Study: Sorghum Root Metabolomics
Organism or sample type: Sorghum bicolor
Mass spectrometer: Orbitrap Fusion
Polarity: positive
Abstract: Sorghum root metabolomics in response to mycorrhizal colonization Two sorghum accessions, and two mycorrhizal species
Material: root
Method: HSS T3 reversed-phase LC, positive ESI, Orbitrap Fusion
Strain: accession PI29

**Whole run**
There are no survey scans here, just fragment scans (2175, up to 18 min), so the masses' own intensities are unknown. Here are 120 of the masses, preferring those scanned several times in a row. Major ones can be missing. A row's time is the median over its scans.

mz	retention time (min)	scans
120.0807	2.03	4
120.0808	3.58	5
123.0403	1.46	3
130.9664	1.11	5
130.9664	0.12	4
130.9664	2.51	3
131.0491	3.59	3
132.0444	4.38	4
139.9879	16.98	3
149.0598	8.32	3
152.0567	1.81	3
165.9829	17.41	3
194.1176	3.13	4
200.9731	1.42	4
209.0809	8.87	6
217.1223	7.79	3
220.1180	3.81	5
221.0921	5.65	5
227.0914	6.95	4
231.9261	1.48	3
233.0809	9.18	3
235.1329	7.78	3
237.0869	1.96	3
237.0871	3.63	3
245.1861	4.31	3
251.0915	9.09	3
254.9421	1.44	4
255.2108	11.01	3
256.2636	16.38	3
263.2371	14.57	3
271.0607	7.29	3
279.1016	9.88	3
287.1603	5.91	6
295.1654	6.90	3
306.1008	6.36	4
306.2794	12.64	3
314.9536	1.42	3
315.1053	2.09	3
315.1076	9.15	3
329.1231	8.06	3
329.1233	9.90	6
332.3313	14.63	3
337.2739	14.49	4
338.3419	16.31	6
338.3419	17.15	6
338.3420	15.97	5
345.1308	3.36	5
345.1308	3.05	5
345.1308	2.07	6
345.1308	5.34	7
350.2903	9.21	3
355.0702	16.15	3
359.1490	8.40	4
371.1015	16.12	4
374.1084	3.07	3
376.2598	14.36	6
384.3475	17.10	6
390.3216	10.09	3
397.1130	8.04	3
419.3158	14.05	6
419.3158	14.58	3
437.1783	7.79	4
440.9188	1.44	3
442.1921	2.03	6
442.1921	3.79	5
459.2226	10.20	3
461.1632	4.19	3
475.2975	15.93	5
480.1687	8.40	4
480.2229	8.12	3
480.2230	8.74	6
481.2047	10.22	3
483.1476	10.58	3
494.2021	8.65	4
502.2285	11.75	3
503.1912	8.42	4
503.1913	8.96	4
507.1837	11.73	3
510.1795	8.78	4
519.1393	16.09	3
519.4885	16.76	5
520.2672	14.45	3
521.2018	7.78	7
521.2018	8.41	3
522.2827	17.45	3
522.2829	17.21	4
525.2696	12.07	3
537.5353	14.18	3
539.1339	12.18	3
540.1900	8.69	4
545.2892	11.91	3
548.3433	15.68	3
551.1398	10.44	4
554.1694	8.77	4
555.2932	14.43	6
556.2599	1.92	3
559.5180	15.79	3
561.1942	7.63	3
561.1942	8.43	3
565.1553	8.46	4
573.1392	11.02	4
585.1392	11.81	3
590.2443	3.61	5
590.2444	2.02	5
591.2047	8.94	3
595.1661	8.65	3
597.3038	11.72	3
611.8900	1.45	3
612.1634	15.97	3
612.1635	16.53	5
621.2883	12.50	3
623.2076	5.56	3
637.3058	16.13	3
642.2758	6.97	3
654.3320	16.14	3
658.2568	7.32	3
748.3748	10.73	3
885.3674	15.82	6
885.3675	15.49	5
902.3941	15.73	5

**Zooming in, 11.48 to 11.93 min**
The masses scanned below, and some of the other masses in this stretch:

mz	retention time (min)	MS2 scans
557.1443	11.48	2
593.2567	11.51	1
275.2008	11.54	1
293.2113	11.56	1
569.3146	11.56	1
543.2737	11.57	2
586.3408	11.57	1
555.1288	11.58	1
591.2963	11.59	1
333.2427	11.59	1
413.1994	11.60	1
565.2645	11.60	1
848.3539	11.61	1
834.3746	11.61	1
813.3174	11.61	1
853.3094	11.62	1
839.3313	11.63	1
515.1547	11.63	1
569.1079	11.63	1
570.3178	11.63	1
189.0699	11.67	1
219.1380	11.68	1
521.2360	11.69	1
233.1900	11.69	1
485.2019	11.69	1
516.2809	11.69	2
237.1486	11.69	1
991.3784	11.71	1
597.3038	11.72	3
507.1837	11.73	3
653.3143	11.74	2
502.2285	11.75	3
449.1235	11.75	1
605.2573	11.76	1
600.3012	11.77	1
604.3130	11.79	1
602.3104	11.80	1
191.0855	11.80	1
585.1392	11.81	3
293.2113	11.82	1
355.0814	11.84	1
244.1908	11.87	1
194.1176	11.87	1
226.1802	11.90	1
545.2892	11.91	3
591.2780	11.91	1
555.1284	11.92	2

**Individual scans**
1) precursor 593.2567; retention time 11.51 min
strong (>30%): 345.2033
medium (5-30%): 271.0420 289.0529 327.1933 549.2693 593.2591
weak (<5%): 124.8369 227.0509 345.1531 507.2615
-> Likely formula C28H42O12 ([M+Na]+, ion C28H42NaO12+). (p = 0.98).
Annotated peaks: 271.0420: C9H12NaO8+ | 289.0529: C9H14NaO9+ | 327.1933: C21H27O3+ | 345.2033: C19H30NaO4+ | 593.2591: C28H42NaO12+ (precursor)

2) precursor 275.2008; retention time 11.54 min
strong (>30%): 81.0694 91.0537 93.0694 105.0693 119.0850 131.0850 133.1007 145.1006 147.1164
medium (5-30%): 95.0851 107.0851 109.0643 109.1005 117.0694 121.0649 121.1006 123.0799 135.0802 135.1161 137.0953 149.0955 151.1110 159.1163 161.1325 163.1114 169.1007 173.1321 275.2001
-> Composition C18H27O2+; not identified further. (p = 1.00). Likely class: Fatty Acyls.
Annotated peaks: 81.0694: C6H9+ | 91.0537: C7H7+ | 93.0694: C7H9+ | 95.0851: C7H11+ | 105.0693: C8H9+ | 107.0851: C8H11+ | 109.0643: C7H9O+ | 109.1005: C8H13+ | 117.0694: C9H9+ | 119.0850: C9H11+ | 121.0649: C8H9O+ | 121.1006: C9H13+ | 123.0799: C8H11O+ | 131.0850: C10H11+ | 133.1007: C10H13+ | 135.0802: C9H11O+ | 135.1161: C10H15+ | 137.0953: C9H13O+ | 145.1006: C11H13+ | 147.1164: C11H15+ | 149.0955: C10H13O+ | 151.1110: C10H15O+ | 159.1163: C12H15+ | 161.1325: C12H17+ | 163.1114: C11H15O+ | 173.1321: C13H17+ | 275.2001: C18H27O2+ (precursor)

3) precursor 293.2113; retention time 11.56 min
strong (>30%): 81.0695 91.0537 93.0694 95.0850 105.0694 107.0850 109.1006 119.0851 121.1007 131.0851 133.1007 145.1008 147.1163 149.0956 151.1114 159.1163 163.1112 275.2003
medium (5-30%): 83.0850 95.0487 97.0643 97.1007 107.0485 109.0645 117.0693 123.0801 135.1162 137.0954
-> Composition C18H29O3+; not identified further. (p = 1.00). Likely class: Fatty Acyls.
Annotated peaks: 81.0695: C6H9+ | 83.0850: C6H11+ | 91.0537: C7H7+ | 93.0694: C7H9+ | 95.0487: C6H7O+ | 95.0850: C7H11+ | 97.0643: C6H9O+ | 97.1007: C7H13+ | 105.0694: C8H9+ | 107.0485: C7H7O+ | 107.0850: C8H11+ | 109.0645: C7H9O+ | 109.1006: C8H13+ | 117.0693: C9H9+ | 119.0851: C9H11+ | 121.1007: C9H13+ | 123.0801: C8H11O+ | 131.0851: C10H11+ | 133.1007: C10H13+ | 135.1162: C10H15+ | 137.0954: C9H13O+ | 145.1008: C11H13+ | 147.1163: C11H15+ | 149.0956: C10H13O+ | 151.1114: C10H15O+ | 159.1163: C12H15+ | 163.1112: C11H15O+ | 275.2003: C18H27O2+ loss of H2O

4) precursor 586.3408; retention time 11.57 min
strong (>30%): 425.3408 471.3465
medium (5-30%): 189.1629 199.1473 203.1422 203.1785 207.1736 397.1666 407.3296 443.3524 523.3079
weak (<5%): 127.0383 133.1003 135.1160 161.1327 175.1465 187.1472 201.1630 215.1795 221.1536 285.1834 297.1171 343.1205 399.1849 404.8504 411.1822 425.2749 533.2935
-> Likely formula C30H48O8S ([M+NH4]+, ion C30H52NO8S+). (p = 0.97). Likely class: Prenol lipids.
Annotated peaks: 127.0383: C6H7O3+ | 135.1160: C10H15+ | 187.1472: C14H19+ | 189.1629: C14H21+ | 199.1473: C15H19+ | 201.1630: C15H21+ | 203.1422: C14H19O+ | 203.1785: C15H23+ | 207.1736: C14H23O+ | 215.1795: C16H23+ | 343.1205: C16H23O6S+ | 397.1666: C20H29O6S+ | 407.3296: C29H43O+ | 425.3408: C29H45O2+ | 523.3079: C29H47O6S+ loss of CH5NO2

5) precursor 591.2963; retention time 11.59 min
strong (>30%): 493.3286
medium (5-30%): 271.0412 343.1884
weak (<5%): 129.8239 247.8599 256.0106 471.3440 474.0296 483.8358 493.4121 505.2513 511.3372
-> Comes out with scan 4, and together they fit one molecule, C30H48O8S, as [M+NH4]+ there and [M+Na]+ here. The ion is then C30H48NaO8S+.

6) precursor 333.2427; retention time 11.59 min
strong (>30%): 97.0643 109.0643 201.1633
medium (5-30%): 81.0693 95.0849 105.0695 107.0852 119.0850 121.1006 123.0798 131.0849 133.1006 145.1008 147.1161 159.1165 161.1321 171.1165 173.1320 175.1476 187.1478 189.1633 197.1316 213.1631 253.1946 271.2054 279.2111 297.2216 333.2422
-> Level 3: related to the [M+H]+ ion of testosterone acetate, CC(=O)OC1CCC2C3CCC4=CC(=O)CCC4(C)C3CCC12C, with +H2 (+2.0157 Da). That gives C21H32O3 ([M+H]+). Probably two more hydrogens (a reduced form); the site is not known. The scaffold is a hypothesis.
Annotated peaks: 81.0693: C6H9+ | 95.0849: C7H11+ | 97.0643: C6H9O+ | 105.0695: C8H9+ | 107.0852: C8H11+ | 109.0643: C7H9O+ | 119.0850: C9H11+ | 121.1006: C9H13+ | 123.0798: C8H11O+ | 131.0849: C10H11+ | 133.1006: C10H13+ | 145.1008: C11H13+ | 147.1161: C11H15+ | 159.1165: C12H15+ | 161.1321: C12H17+ | 171.1165: C13H15+ | 173.1320: C13H17+ | 175.1476: C13H19+ | 187.1478: C14H19+ | 189.1633: C14H21+ | 201.1633: C15H21+ | 213.1631: C16H21+ | 253.1946: C19H25+ | 271.2054: C19H27O+ loss of C2H6O2 | 333.2422: C21H33O3+ (precursor)

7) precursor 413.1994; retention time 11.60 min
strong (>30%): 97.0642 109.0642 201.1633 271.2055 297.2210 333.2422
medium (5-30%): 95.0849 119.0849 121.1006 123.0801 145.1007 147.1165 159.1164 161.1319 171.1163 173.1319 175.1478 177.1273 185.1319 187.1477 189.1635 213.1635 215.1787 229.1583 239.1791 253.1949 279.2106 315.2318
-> Likely formula C21H32O6S ([M+H]+, ion C21H33O6S+). (p = 0.99). Likely class: Steroids and steroid derivatives.
Annotated peaks: 95.0849: C7H11+ | 97.0642: C6H9O+ | 109.0642: C7H9O+ | 119.0849: C9H11+ | 121.1006: C9H13+ | 123.0801: C8H11O+ | 145.1007: C11H13+ | 147.1165: C11H15+ | 159.1164: C12H15+ | 161.1319: C12H17+ | 171.1163: C13H15+ | 173.1319: C13H17+ | 175.1478: C13H19+ | 177.1273: C12H17O+ | 185.1319: C14H17+ | 187.1477: C14H19+ | 189.1635: C14H21+ | 201.1633: C15H21+ | 213.1635: C16H21+ | 215.1787: C16H23+ | 229.1583: C16H21O+ | 239.1791: C18H23+ | 253.1949: C19H25+ | 271.2055: C19H27O+ | 333.2422: C21H33O3+ loss of SO3

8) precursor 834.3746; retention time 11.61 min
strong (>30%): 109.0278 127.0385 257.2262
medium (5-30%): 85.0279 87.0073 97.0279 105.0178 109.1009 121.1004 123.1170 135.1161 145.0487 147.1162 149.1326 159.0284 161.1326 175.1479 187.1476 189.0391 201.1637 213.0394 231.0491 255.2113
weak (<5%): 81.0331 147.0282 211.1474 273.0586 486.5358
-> Likely formula C38H56O19 ([M+NH4]+, ion C38H60NO19+). (p = 0.84). Likely class: Prenol lipids.
Annotated peaks: 81.0331: C5H5O+ | 85.0279: C4H5O2+ | 87.0073: C3H3O3+ | 97.0279: C5H5O2+ | 105.0178: C3H5O4+ | 109.0278: C6H5O2+ | 109.1009: C8H13+ | 121.1004: C9H13+ | 123.1170: C9H15+ | 127.0385: C6H7O3+ | 135.1161: C10H15+ | 145.0487: C6H9O4+ | 147.0282: C5H7O5+ | 147.1162: C11H15+ | 149.1326: C11H17+ | 159.0284: C6H7O5+ | 161.1326: C12H17+ | 175.1479: C13H19+ | 187.1476: C14H19+ | 189.0391: C7H9O6+ | 201.1637: C15H21+ | 211.1474: C16H19+ | 213.0394: C9H9O6+ | 231.0491: C9H11O7+ | 257.2262: C19H29+ | 273.0586: C11H13O8+

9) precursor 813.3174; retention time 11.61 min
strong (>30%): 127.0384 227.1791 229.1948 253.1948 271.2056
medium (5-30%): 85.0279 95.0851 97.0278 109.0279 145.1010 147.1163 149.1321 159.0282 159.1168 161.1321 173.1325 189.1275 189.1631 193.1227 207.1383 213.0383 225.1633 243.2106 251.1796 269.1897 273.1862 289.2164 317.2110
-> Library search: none. No confident formula. Small ions: 161.1321 C12H17+, 159.0282 C6H7O5+, 149.1321 C11H17+, 147.1163 C11H15+, 145.1010 C11H13+, 127.0384 C6H7O3+, 109.0279 C6H5O2+, 97.0278 C5H5O2+, 95.0851 C7H11+, 85.0279 C4H5O2+.

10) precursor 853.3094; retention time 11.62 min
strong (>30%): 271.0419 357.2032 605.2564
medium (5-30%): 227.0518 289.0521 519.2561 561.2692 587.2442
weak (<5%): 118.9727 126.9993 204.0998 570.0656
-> Likely formula C38H54O20 ([M+Na]+, ion C38H54NaO20+). Another ion of the same compound would help confirm this. (p = 0.72).
Annotated peaks: 227.0518: C8H12NaO6+ | 271.0419: C9H12NaO8+ | 289.0521: C9H14NaO9+ | 357.2032: C20H30NaO4+ | 587.2442: C29H40NaO11+

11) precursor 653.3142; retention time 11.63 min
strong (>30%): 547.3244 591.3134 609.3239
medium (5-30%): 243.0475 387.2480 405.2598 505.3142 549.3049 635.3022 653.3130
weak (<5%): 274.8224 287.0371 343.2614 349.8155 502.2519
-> Formula only (level 4): C35H42F2N4O6, [M+H]+.
Annotated peaks: 287.0371: C13H5F2N4O2+ | 343.2614: C23H35O2+ | 405.2598: C22H35N3O4+• | 505.3142: C30H41N4O3+ | 547.3244: C32H43N4O4+ | 591.3134: C34H41F2N4O3+ loss of CH2O3 | 609.3239: C34H43F2N4O4+ loss of CO2 | 635.3022: C35H41F2N4O5+ loss of H2O | 653.3130: C35H43F2N4O6+ (precursor)

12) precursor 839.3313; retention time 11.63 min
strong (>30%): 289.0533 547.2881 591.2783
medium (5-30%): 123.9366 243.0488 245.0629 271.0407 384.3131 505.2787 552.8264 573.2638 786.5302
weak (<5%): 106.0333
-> Elutes with scan 8, and together they fit one molecule, C38H56O19, as [M+NH4]+ there and [M+Na]+ here. That would make the ion C38H56NaO19+.
Annotated peaks: 243.0488: C10H11O7+ | 245.0629: C8H14NaO7+ | 271.0407: C9H12NaO8+ | 505.2787: C28H41O8+ | 547.2881: C30H43O9+ | 573.2638: C29H42NaO10+ | 591.2783: C31H43O11+

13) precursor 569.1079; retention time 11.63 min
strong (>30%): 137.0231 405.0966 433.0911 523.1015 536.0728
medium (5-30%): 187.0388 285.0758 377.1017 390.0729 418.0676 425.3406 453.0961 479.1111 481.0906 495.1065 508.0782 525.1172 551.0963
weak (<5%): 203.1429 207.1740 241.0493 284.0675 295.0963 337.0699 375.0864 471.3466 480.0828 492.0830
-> Likely formula C31H20O11 ([M+H]+, ion C31H21O11+). (p = 0.93).
Annotated peaks: 137.0231: C7H5O3+ | 187.0388: C11H7O3+ | 337.0699: C19H13O6+ | 405.0966: C23H17O7+ | 418.0676: C23H14O8+• | 433.0911: C24H17O8+ | 453.0961: C27H17O7+ | 479.1111: C29H19O7+ loss of C2H2O4 | 481.0906: C28H17O8+ loss of C3H4O3 | 495.1065: C29H19O8+ loss of C2H2O3 | 523.1015: C30H19O9+ loss of CH2O2 | 525.1172: C30H21O9+ loss of CO2 | 536.0728: C30H16O10+• | 551.0963: C31H19O10+ loss of H2O

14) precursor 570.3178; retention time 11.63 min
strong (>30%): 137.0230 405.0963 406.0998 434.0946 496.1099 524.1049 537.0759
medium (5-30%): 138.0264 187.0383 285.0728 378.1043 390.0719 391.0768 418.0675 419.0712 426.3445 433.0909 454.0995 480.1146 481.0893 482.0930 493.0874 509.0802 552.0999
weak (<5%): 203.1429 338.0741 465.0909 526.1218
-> Tentative composition C30H49O8S+. The selected precursor is its M+1 isotope peak.

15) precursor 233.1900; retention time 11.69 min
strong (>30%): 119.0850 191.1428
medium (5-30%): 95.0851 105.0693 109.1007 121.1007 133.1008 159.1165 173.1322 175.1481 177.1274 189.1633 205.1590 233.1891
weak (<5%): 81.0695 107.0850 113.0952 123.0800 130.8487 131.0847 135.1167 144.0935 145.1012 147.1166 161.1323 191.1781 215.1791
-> Composition C16H25O+; not identified further. (p = 1.00).
Annotated peaks: 95.0851: C7H11+ | 105.0693: C8H9+ | 109.1007: C8H13+ | 113.0952: C7H13O+ | 119.0850: C9H11+ | 121.1007: C9H13+ | 133.1008: C10H13+ | 135.1167: C10H15+ loss of C6H10O | 145.1012: C11H13+ loss of C5H12O | 147.1166: C11H15+ loss of C5H10O | 159.1165: C12H15+ loss of C4H10O | 173.1322: C13H17+ loss of C3H8O | 175.1481: C13H19+ loss of C3H6O | 177.1274: C12H17O+ loss of C4H8 | 189.1633: C14H21+ loss of C2H4O | 191.1428: C13H19O+ loss of C3H6 | 191.1781: C14H23+ loss of C2H2O | 233.1891: C16H25O+ (precursor)

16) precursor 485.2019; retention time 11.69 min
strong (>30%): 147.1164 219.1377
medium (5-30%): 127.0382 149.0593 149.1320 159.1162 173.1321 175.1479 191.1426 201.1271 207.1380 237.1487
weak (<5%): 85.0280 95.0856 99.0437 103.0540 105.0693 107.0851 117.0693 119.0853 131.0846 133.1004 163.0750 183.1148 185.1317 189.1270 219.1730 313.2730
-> Composition C23H33O11+; not identified further. (p = 0.93).
Annotated peaks: 105.0693: C8H9+ | 119.0853: C9H11+ | 127.0382: C6H7O3+ | 133.1004: C10H13+ | 147.1164: C11H15+ | 149.0593: C9H9O2+ | 149.1320: C11H17+ | 159.1162: C12H15+ | 173.1321: C13H17+ | 175.1479: C13H19+ | 191.1426: C13H19O+ | 201.1271: C14H17O+ | 207.1380: C13H19O2+ | 219.1377: C14H19O2+ | 237.1487: C14H21O3+

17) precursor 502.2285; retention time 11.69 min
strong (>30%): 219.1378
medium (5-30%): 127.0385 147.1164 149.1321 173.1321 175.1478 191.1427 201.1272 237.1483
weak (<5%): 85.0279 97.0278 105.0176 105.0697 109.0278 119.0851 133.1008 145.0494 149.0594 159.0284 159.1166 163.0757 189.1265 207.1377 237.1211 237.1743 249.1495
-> Likely formula C23H32O11 ([M+NH4]+, ion C23H36NO11+). (p = 0.98).
Annotated peaks: 127.0385: C6H7O3+ | 147.1164: C11H15+ | 149.0594: C9H9O2+ | 149.1321: C11H17+ | 159.0284: C6H7O5+ | 173.1321: C13H17+ | 175.1478: C13H19+ | 191.1427: C13H19O+ | 201.1272: C14H17O+ | 207.1377: C13H19O2+ | 219.1378: C14H19O2+ | 237.1483: C14H21O3+

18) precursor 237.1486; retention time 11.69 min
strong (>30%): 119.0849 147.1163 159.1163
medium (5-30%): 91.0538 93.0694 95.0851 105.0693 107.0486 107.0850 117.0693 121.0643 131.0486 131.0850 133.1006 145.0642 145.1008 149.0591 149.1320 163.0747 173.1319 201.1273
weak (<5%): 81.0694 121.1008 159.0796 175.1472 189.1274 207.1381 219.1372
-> Composition C14H21O3+; not identified further. (p = 1.00).
Annotated peaks: 91.0538: C7H7+ | 93.0694: C7H9+ | 95.0851: C7H11+ | 105.0693: C8H9+ | 107.0486: C7H7O+ | 107.0850: C8H11+ | 117.0693: C9H9+ | 119.0849: C9H11+ | 121.0643: C8H9O+ | 121.1008: C9H13+ | 131.0850: C10H11+ | 133.1006: C10H13+ | 145.1008: C11H13+ loss of C3H8O3 | 147.1163: C11H15+ loss of C3H6O3 | 149.0591: C9H9O2+ loss of C5H12O | 149.1320: C11H17+ loss of C3H4O3 | 159.1163: C12H15+ loss of C2H6O3 | 163.0747: C10H11O2+ loss of C4H10O | 173.1319: C13H17+ loss of CH2O2 + H2O | 201.1273: C14H17O+ loss of 2 H2O

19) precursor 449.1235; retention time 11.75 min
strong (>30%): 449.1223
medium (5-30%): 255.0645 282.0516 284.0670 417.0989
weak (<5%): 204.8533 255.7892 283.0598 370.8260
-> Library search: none. Ranked ion formulas (unconfirmed): C25H21O8+, score 0.71. Top candidate: [M+H]+ of C25H20O8. Under C25H21O8+: assigned ions: 283.0598 C16H11O5+, 255.0645 C15H11O4+.

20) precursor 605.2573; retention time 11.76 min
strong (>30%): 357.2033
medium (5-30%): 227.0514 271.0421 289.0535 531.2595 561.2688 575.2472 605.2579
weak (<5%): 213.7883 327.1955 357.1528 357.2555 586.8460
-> Likely formula C29H42O12 ([M+Na]+, ion C29H42NaO12+). (p = 0.98). Likely class: Prenol lipids.
Annotated peaks: 227.0514: C8H12NaO6+ | 271.0421: C9H12NaO8+ | 289.0535: C11H13O9+ | 357.2033: C20H30NaO4+ | 605.2579: C29H42NaO12+ (precursor)

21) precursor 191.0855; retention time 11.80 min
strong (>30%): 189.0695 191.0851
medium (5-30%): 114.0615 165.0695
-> Composition C15H11+; not identified further.

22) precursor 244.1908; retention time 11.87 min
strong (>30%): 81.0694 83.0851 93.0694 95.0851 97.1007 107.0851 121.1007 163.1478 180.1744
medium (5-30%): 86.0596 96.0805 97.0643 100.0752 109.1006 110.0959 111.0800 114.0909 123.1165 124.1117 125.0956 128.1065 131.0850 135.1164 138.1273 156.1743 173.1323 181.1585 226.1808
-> Composition C13H26NO3+; not identified further. (p = 1.00). Likely class: Fatty Acyls.
Annotated peaks: 81.0694: C6H9+ | 83.0851: C6H11+ | 86.0596: C4H8NO+ | 93.0694: C7H9+ | 95.0851: C7H11+ | 96.0805: C6H10N+ | 97.0643: C6H9O+ | 97.1007: C7H13+ | 100.0752: C5H10NO+ | 107.0851: C8H11+ | 109.1006: C8H13+ | 110.0959: C7H12N+ | 111.0800: C7H11O+ | 114.0909: C6H12NO+ | 121.1007: C9H13+ | 123.1165: C9H15+ | 124.1117: C8H14N+ | 125.0956: C8H13O+ | 128.1065: C7H14NO+ | 131.0850: C10H11+ | 135.1164: C10H15+ | 138.1273: C9H16N+ | 156.1743: C10H22N+ loss of C3H4O3 | 163.1478: C12H19+ | 173.1323: C13H17+ | 180.1744: C12H22N+ loss of CH2O2 + H2O | 181.1585: C12H21O+ loss of CH5NO2

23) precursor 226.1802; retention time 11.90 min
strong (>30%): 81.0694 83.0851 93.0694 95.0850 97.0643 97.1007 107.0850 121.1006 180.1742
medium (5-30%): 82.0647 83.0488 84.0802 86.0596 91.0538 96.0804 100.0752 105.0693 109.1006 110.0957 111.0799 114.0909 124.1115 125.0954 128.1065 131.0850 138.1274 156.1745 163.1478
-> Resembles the [M+H-H2O]+ spectrum of Brassylic acid (O=C(O)CCCCCCCCCCCC(=O)O, m/z 227.1642); the precursor differs by +HN -O. Ion formula C13H24NO2+. Likely change: O replaced by NH (such as acid to amide). Treat the relationship as a lead only.
Annotated peaks: 81.0694: C6H9+ | 82.0647: C5H8N+ | 83.0488: C5H7O+ | 83.0851: C6H11+ | 84.0802: C5H10N+ | 91.0538: C7H7+ | 93.0694: C7H9+ | 95.0850: C7H11+ | 96.0804: C6H10N+ | 97.0643: C6H9O+ | 97.1007: C7H13+ | 100.0752: C5H10NO+ | 105.0693: C8H9+ | 107.0850: C8H11+ | 109.1006: C8H13+ | 110.0957: C7H12N+ | 111.0799: C7H11O+ | 114.0909: C6H12NO+ | 121.1006: C9H13+ | 124.1115: C8H14N+ | 125.0954: C8H13O+ | 128.1065: C7H14NO+ loss of C6H10O | 131.0850: C10H11+ | 138.1274: C9H16N+ loss of C4H8O2 | 163.1478: C12H19+ loss of CH5NO2 | 180.1742: C12H22N+ loss of CH2O2

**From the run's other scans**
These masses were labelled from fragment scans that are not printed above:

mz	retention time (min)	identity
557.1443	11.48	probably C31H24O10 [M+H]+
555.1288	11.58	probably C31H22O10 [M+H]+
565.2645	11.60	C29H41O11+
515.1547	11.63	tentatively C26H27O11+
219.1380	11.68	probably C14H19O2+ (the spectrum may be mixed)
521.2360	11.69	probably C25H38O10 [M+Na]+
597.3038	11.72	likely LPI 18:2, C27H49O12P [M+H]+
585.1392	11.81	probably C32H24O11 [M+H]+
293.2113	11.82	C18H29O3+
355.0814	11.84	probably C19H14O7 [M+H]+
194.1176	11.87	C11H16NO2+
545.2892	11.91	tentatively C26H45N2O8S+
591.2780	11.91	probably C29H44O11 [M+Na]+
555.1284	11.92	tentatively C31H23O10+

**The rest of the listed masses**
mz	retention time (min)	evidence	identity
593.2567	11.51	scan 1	probably C28H42O12 [M+Na]+
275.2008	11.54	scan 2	C18H27O2+
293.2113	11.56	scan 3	C18H29O3+
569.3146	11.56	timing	probably [M+H]+ of the molecule that gives 586.3408 (C30H48O8S)
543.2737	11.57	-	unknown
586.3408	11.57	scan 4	probably C30H48O8S [M+NH4]+
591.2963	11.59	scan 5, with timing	probably [M+Na]+ of the molecule that gives 586.3408 (C30H48O8S)
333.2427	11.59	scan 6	probably C21H32O3 [M+H]+
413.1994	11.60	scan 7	probably C21H32O6S [M+H]+
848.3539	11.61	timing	probably [M+NH4]+ of the molecule that gives 853.3094 (C38H54O20)
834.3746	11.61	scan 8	probably C38H56O19 [M+NH4]+
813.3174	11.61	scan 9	unknown
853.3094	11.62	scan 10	probably C38H54O20 [M+Na]+
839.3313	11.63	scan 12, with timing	probably [M+Na]+ of the molecule that gives 834.3746 (C38H56O19)
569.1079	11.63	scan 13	probably C31H20O11 [M+H]+
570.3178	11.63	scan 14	perhaps an isotope peak of C30H49O8S+
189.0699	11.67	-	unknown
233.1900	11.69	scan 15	C16H25O+
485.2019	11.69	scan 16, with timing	probably [M+H]+ of the molecule that gives 502.2285 (C23H32O11)
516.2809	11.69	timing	probably [M+NH4]+ of the molecule that gives 521.2360 (C25H38O10)
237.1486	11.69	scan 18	C14H21O3+
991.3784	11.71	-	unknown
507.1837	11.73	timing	probably [M+Na]+ of the molecule that gives 502.2285 (C23H32O11)
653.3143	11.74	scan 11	probably C35H42F2N4O6 [M+H]+
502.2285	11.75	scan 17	probably C23H32O11 [M+NH4]+
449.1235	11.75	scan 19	unknown
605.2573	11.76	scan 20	probably C29H42O12 [M+Na]+
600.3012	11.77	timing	probably [M+NH4]+ of the molecule that gives 605.2573 (C29H42O12)
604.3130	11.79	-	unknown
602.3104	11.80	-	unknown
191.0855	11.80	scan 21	probably C15H11+
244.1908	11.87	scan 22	C13H26NO3+
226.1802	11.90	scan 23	C13H24NO2+

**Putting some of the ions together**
- At 11.57 min, 3 masses probably come from one molecule, C30H48O8S: 586.3408 [M+NH4]+, 569.3146 [M+H]+ and 591.2963 [M+Na]+.
- At 11.61 min, 2 masses probably come from one molecule, C38H56O19: 834.3746 [M+NH4]+ and 839.3313 [M+Na]+.
- At 11.62 min, 2 masses probably come from one molecule, C38H54O20: 853.3094 [M+Na]+ and 848.3539 [M+NH4]+.
- At 11.69 min, 2 masses probably come from one molecule, C25H38O10: 521.2360 [M+Na]+ and 516.2809 [M+NH4]+.
- At 11.75 min, 3 masses probably come from one molecule, C23H32O11: 502.2285 [M+NH4]+, 485.2019 [M+H]+ and 507.1837 [M+Na]+.
- At 11.76 min, 2 masses probably come from one molecule, C29H42O12: 605.2573 [M+Na]+ and 600.3012 [M+NH4]+.